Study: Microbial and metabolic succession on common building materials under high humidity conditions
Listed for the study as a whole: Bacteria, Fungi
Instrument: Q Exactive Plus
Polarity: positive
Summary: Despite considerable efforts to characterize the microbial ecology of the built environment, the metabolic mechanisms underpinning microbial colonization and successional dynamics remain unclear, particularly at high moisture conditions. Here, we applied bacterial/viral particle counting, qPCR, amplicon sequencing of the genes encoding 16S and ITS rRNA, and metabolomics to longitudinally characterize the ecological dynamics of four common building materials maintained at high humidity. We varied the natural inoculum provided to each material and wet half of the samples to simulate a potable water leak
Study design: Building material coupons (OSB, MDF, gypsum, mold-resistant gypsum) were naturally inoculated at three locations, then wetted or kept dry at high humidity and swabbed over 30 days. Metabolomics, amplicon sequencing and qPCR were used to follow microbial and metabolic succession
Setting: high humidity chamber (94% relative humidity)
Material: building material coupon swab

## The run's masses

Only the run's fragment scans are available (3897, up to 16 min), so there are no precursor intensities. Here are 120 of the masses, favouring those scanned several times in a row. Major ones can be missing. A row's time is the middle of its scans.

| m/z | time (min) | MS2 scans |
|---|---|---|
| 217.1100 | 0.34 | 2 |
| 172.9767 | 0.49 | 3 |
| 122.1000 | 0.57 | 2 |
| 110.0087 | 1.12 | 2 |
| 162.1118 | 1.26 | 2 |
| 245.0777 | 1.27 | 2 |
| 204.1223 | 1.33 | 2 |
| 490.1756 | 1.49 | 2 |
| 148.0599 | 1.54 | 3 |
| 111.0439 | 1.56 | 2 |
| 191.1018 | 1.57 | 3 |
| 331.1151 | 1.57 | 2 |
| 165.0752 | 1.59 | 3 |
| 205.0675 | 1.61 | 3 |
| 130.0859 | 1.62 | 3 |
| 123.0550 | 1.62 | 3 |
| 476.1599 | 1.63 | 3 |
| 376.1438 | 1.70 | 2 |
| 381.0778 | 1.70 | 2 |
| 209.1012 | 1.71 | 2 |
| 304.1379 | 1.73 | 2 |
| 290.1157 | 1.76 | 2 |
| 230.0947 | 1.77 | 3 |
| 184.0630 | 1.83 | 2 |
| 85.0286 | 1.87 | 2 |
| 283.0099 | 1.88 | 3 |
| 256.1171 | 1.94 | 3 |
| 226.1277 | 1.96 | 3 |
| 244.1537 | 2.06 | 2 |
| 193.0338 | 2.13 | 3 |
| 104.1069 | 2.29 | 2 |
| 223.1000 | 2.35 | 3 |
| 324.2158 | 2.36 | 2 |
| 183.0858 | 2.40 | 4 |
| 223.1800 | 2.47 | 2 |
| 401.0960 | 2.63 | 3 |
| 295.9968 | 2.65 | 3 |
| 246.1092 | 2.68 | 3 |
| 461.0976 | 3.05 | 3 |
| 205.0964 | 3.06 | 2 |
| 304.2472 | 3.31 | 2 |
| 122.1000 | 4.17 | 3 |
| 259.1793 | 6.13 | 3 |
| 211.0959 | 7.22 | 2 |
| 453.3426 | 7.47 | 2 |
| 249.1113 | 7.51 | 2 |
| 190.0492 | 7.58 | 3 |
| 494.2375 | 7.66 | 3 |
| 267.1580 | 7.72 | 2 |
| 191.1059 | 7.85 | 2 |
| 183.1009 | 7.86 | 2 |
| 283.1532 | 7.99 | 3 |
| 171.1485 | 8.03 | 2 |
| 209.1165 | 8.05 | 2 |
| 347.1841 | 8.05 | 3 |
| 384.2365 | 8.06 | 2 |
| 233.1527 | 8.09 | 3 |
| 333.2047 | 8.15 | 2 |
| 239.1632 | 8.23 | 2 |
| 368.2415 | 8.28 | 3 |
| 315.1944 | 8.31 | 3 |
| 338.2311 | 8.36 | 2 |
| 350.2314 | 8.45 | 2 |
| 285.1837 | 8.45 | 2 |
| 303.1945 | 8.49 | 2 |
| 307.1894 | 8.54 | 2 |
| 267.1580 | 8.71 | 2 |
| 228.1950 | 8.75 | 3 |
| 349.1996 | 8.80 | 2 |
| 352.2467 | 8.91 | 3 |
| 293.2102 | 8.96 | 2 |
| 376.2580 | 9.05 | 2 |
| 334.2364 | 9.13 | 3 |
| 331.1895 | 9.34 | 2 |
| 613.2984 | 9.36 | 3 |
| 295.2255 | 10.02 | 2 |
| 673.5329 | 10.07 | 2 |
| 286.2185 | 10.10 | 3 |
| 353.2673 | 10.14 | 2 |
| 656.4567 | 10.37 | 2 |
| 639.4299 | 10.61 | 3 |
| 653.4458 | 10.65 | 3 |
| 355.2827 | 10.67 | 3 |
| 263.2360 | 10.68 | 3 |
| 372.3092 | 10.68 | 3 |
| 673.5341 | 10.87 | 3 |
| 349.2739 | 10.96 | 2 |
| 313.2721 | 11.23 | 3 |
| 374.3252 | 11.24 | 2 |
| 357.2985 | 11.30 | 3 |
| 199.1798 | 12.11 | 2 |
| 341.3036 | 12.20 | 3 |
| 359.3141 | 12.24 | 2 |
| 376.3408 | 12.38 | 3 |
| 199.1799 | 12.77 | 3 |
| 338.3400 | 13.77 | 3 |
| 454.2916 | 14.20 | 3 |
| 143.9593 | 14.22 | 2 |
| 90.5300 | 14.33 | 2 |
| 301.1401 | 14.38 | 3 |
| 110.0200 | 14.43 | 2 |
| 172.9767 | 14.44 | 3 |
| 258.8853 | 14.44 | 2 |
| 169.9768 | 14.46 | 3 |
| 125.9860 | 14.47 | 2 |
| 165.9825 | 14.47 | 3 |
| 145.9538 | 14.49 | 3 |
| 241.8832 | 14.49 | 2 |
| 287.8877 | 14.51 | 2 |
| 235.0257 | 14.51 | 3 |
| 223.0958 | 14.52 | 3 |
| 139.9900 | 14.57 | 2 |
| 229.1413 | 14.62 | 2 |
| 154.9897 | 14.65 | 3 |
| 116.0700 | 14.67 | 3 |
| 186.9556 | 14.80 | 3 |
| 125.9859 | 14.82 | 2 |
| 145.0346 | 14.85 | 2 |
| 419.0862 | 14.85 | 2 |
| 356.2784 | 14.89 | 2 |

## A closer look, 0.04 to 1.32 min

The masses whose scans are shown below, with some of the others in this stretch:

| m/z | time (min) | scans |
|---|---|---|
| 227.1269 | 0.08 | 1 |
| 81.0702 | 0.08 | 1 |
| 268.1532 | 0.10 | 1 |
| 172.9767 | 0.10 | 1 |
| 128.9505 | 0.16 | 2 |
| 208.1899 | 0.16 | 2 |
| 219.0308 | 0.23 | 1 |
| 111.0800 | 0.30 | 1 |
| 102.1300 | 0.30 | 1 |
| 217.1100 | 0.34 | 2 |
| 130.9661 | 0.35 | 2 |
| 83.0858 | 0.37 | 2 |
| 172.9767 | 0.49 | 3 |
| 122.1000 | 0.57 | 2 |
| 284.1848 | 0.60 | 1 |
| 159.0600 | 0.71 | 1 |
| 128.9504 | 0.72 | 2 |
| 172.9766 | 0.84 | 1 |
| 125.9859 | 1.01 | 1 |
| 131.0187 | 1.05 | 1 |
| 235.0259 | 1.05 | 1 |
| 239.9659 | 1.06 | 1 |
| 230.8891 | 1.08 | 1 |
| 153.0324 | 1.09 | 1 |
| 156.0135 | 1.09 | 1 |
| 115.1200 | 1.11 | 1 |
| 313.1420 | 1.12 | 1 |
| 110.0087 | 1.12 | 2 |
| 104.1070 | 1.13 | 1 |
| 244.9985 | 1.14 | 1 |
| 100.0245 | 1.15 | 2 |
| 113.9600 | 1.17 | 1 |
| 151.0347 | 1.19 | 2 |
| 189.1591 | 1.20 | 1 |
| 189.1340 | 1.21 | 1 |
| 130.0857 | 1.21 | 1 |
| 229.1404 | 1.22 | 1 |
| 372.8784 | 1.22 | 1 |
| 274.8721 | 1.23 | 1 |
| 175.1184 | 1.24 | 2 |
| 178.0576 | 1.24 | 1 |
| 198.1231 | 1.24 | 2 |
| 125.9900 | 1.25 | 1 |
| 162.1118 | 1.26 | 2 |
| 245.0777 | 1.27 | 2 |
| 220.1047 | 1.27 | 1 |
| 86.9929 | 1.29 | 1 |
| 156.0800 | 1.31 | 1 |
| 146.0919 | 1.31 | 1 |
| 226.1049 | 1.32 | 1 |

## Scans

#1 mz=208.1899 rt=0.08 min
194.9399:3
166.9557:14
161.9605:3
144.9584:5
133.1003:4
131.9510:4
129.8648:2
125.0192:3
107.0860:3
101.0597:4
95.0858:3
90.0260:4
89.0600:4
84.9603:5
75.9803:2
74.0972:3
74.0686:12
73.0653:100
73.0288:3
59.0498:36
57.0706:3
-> C10H26NO3+; most likely C10H22O3 as [M+NH4]+. No structure assigned. Class: Organooxygen compounds.
Annotated peaks:
- 59.0498: C3H7O+
- 73.0653: C4H9O+
- 89.0600: C4H9O2+

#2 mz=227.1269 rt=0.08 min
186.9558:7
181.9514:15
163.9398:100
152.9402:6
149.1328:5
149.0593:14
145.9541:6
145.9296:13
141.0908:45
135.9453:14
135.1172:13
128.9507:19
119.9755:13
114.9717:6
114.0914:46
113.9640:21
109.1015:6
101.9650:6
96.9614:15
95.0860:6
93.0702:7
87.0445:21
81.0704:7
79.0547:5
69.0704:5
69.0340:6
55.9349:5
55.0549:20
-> C12H19O4+; most likely C12H18O4 as [M+H]+. No structure assigned. Some main peaks are unassigned, so the spectrum may be mixed.

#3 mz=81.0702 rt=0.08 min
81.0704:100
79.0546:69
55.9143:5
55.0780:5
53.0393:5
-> Best ion formula, uncertain: C6H9+.

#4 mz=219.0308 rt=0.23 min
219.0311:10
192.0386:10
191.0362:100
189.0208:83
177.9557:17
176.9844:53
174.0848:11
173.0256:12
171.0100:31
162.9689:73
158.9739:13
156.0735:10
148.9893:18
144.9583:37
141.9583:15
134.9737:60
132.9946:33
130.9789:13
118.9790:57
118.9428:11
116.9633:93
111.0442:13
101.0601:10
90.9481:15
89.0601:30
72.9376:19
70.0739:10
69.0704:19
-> Reads as iron adduct ion (FeC7H15O4+).

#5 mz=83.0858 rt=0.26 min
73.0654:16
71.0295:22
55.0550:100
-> The ion is C6H11+.
Annotated peaks:
- 55.0550: C4H7+

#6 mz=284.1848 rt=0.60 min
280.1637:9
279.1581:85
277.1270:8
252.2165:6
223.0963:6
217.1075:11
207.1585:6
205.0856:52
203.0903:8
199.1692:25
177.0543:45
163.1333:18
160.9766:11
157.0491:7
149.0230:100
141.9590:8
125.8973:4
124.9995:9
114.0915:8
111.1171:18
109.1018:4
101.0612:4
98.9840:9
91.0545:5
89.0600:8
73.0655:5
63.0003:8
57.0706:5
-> Best ion formula, uncertain: C15H26NO4+. Some main peaks are unassigned, so the spectrum may be mixed.

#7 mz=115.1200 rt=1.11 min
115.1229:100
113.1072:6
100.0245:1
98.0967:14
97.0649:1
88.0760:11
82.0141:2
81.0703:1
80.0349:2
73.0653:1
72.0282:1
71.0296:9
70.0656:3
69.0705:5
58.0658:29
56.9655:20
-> The ion is C6H15N2+.
Annotated peaks:
- 58.0658: C3H8N+
- 69.0705: C5H9+
- 70.0656: C4H8N+
- 98.0967: C6H12N+
- 115.1229: precursor

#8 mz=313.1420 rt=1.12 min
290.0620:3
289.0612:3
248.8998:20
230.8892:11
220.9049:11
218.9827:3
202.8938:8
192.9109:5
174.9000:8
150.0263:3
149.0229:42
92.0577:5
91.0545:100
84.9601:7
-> Benzyl butyl phthalate, CCCCOC(=O)c1ccccc1C(=O)OCc1ccccc1 or a close isomer (C19H20O4, [M+H]+). Class: Benzene and substituted derivatives.
Chance of each structure for C19H20O4 [M+H]+:
- Benzyl butyl phthalate, CCCCOC(=O)c1ccccc1C(=O)OCc1ccccc1 (0.47)
- other (0.53)
Annotated peaks:
- 91.0545: C7H7+
- 149.0229: C8H5O3+

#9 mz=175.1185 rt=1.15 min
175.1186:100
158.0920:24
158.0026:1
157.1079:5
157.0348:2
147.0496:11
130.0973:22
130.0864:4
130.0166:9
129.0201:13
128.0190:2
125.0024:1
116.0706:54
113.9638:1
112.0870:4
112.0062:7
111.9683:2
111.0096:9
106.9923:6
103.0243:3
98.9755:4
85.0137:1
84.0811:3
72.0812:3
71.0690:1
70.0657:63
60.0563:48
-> Level 3: C6H14N4O2 | [M+H]+ | Arginine or isomer | N=C(N)NCCCC(N)C(=O)O.
Annotated peaks:
- 70.0657: C4H8N+
- 72.0812: C4H10N+
- 112.0870: C5H10N3+
- 116.0706: C5H10NO2+
- 130.0973: C5H12N3O+
- 157.1079: C6H13N4O+
- 158.0920: C6H12N3O2+
- 175.1186: precursor

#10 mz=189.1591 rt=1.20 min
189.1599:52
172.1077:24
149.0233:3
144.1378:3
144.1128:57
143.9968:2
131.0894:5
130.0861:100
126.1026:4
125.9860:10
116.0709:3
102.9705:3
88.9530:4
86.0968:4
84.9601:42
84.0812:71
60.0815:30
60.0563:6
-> The ion is C9H21N2O2+. Class: Carboxylic acids and derivatives.
Annotated peaks:
- 60.0815: C3H10N+
- 84.0812: C5H10N+
- 130.0861: C6H12NO2+
- 189.1599: precursor

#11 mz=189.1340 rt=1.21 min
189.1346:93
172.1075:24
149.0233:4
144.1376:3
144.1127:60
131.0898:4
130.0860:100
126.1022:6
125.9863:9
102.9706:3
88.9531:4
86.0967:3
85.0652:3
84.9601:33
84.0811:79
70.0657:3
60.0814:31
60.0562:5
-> The ion is C7H17N4O2+.
Annotated peaks:
- 60.0814: C3H10N+
- 84.0811: C5H10N+
- 126.1022: C6H12N3+
- 130.0860: C6H12NO2+
- 144.1127: C6H14N3O+
- 172.1075: C7H14N3O2+
- 189.1346: precursor

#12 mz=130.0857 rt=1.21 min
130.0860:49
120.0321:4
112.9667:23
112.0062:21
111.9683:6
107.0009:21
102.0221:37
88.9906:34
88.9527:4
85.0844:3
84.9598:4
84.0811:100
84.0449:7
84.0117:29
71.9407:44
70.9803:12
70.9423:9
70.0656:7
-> The ion is C6H12NO2+. This scan alone may not settle the call. Some main peaks are unassigned, so the spectrum may be mixed.

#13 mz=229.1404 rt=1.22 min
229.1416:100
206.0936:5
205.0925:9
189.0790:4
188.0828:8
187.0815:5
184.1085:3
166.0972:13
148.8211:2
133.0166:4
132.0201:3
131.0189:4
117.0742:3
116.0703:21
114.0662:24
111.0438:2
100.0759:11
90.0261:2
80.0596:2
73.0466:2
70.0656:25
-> Not annotated.

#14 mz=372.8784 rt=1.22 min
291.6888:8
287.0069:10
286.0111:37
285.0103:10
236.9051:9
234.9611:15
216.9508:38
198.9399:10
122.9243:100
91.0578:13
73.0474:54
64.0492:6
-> Likely inorganic or metal-containing ion.

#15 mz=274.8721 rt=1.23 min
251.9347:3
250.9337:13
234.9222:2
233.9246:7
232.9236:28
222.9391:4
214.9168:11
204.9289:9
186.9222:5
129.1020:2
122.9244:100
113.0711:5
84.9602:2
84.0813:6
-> Likely inorganic or metal-containing ion.

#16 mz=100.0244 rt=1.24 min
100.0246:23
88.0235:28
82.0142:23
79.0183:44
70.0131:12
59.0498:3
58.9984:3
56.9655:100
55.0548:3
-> Precursor loses H2O to 82.0142, CH2O to 70.0131.

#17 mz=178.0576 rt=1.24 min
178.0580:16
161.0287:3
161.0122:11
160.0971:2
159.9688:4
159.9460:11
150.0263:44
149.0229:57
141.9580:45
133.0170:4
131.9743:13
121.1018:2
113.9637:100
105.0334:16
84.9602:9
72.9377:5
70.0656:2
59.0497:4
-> Best ion formula, uncertain: C10H9O3+. The selected precursor is its M+1 isotope peak.

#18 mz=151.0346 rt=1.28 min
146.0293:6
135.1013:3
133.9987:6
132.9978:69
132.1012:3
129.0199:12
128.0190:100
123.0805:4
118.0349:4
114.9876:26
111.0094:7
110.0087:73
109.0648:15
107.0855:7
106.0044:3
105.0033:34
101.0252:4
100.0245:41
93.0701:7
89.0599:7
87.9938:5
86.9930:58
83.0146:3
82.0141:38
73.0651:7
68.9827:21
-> Reads as magnesium adduct ion (MgC5H7N2O2+).

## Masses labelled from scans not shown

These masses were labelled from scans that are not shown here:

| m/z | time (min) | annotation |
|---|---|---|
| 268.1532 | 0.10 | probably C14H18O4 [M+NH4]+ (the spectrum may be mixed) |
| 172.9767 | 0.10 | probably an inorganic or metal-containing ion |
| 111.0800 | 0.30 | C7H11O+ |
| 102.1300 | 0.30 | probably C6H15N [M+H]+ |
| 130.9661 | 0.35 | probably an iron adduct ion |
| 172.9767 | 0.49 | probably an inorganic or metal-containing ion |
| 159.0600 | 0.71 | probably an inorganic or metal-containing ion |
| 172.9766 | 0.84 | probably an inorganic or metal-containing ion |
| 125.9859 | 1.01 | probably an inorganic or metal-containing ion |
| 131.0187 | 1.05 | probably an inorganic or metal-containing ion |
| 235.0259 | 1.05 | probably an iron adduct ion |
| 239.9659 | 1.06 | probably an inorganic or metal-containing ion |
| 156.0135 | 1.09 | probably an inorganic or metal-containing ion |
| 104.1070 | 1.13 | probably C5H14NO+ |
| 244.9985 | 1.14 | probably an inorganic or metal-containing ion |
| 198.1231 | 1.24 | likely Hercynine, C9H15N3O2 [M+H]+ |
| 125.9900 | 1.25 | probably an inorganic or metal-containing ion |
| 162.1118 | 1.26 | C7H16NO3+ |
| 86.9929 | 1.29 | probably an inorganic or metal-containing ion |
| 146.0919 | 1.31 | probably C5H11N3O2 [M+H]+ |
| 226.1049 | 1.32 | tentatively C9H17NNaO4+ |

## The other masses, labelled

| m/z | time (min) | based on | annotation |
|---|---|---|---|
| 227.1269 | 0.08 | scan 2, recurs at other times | probably C12H18O4 [M+H]+ (the spectrum may be mixed) (perhaps background, or a peak's tail) |
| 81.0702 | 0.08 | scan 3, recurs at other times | tentatively C6H9+ (perhaps background, or a peak's tail) |
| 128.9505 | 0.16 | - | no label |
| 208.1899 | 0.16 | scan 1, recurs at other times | probably C10H22O3 [M+NH4]+ (perhaps background, or a peak's tail) |
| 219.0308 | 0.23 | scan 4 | probably an iron adduct ion |
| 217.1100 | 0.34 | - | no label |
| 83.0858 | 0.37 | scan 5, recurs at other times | C6H11+ (perhaps background, or a peak's tail) |
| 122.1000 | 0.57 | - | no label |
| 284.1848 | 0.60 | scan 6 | tentatively C15H26NO4+ (the spectrum may be mixed) |
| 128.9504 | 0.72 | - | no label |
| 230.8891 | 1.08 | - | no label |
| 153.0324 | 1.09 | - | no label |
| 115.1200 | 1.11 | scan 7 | C6H15N2+ |
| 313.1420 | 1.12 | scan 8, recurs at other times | Benzyl butyl phthalate or an isomer, C19H20O4 [M+H]+, usually a lab contaminant (perhaps background, or a peak's tail) |
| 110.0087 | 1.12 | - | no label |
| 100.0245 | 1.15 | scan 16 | no label |
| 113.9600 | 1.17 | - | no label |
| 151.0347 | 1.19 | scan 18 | probably a magnesium adduct ion |
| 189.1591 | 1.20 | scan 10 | C9H21N2O2+ |
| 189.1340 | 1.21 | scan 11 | C7H17N4O2+ |
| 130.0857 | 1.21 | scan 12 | probably C6H12NO2+ (the spectrum may be mixed) |
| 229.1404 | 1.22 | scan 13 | no label |
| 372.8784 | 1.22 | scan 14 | probably an inorganic or metal-containing ion |
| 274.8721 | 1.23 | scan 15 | probably an inorganic or metal-containing ion |
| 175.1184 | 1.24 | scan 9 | tentatively Arginine or an isomer, C6H14N4O2 [M+H]+ |
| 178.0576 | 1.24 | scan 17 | perhaps an isotope peak of C10H9O3+ |
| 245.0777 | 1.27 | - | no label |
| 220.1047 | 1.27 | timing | probably [M+Na]+ of the molecule that gives 198.1231 (likely Hercynine) |
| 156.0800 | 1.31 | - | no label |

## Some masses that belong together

- At 1.24 min, 2 masses probably come from one molecule, likely Hercynine (C9H15N3O2): 198.1231 [M+H]+ and 220.1047 [M+Na]+.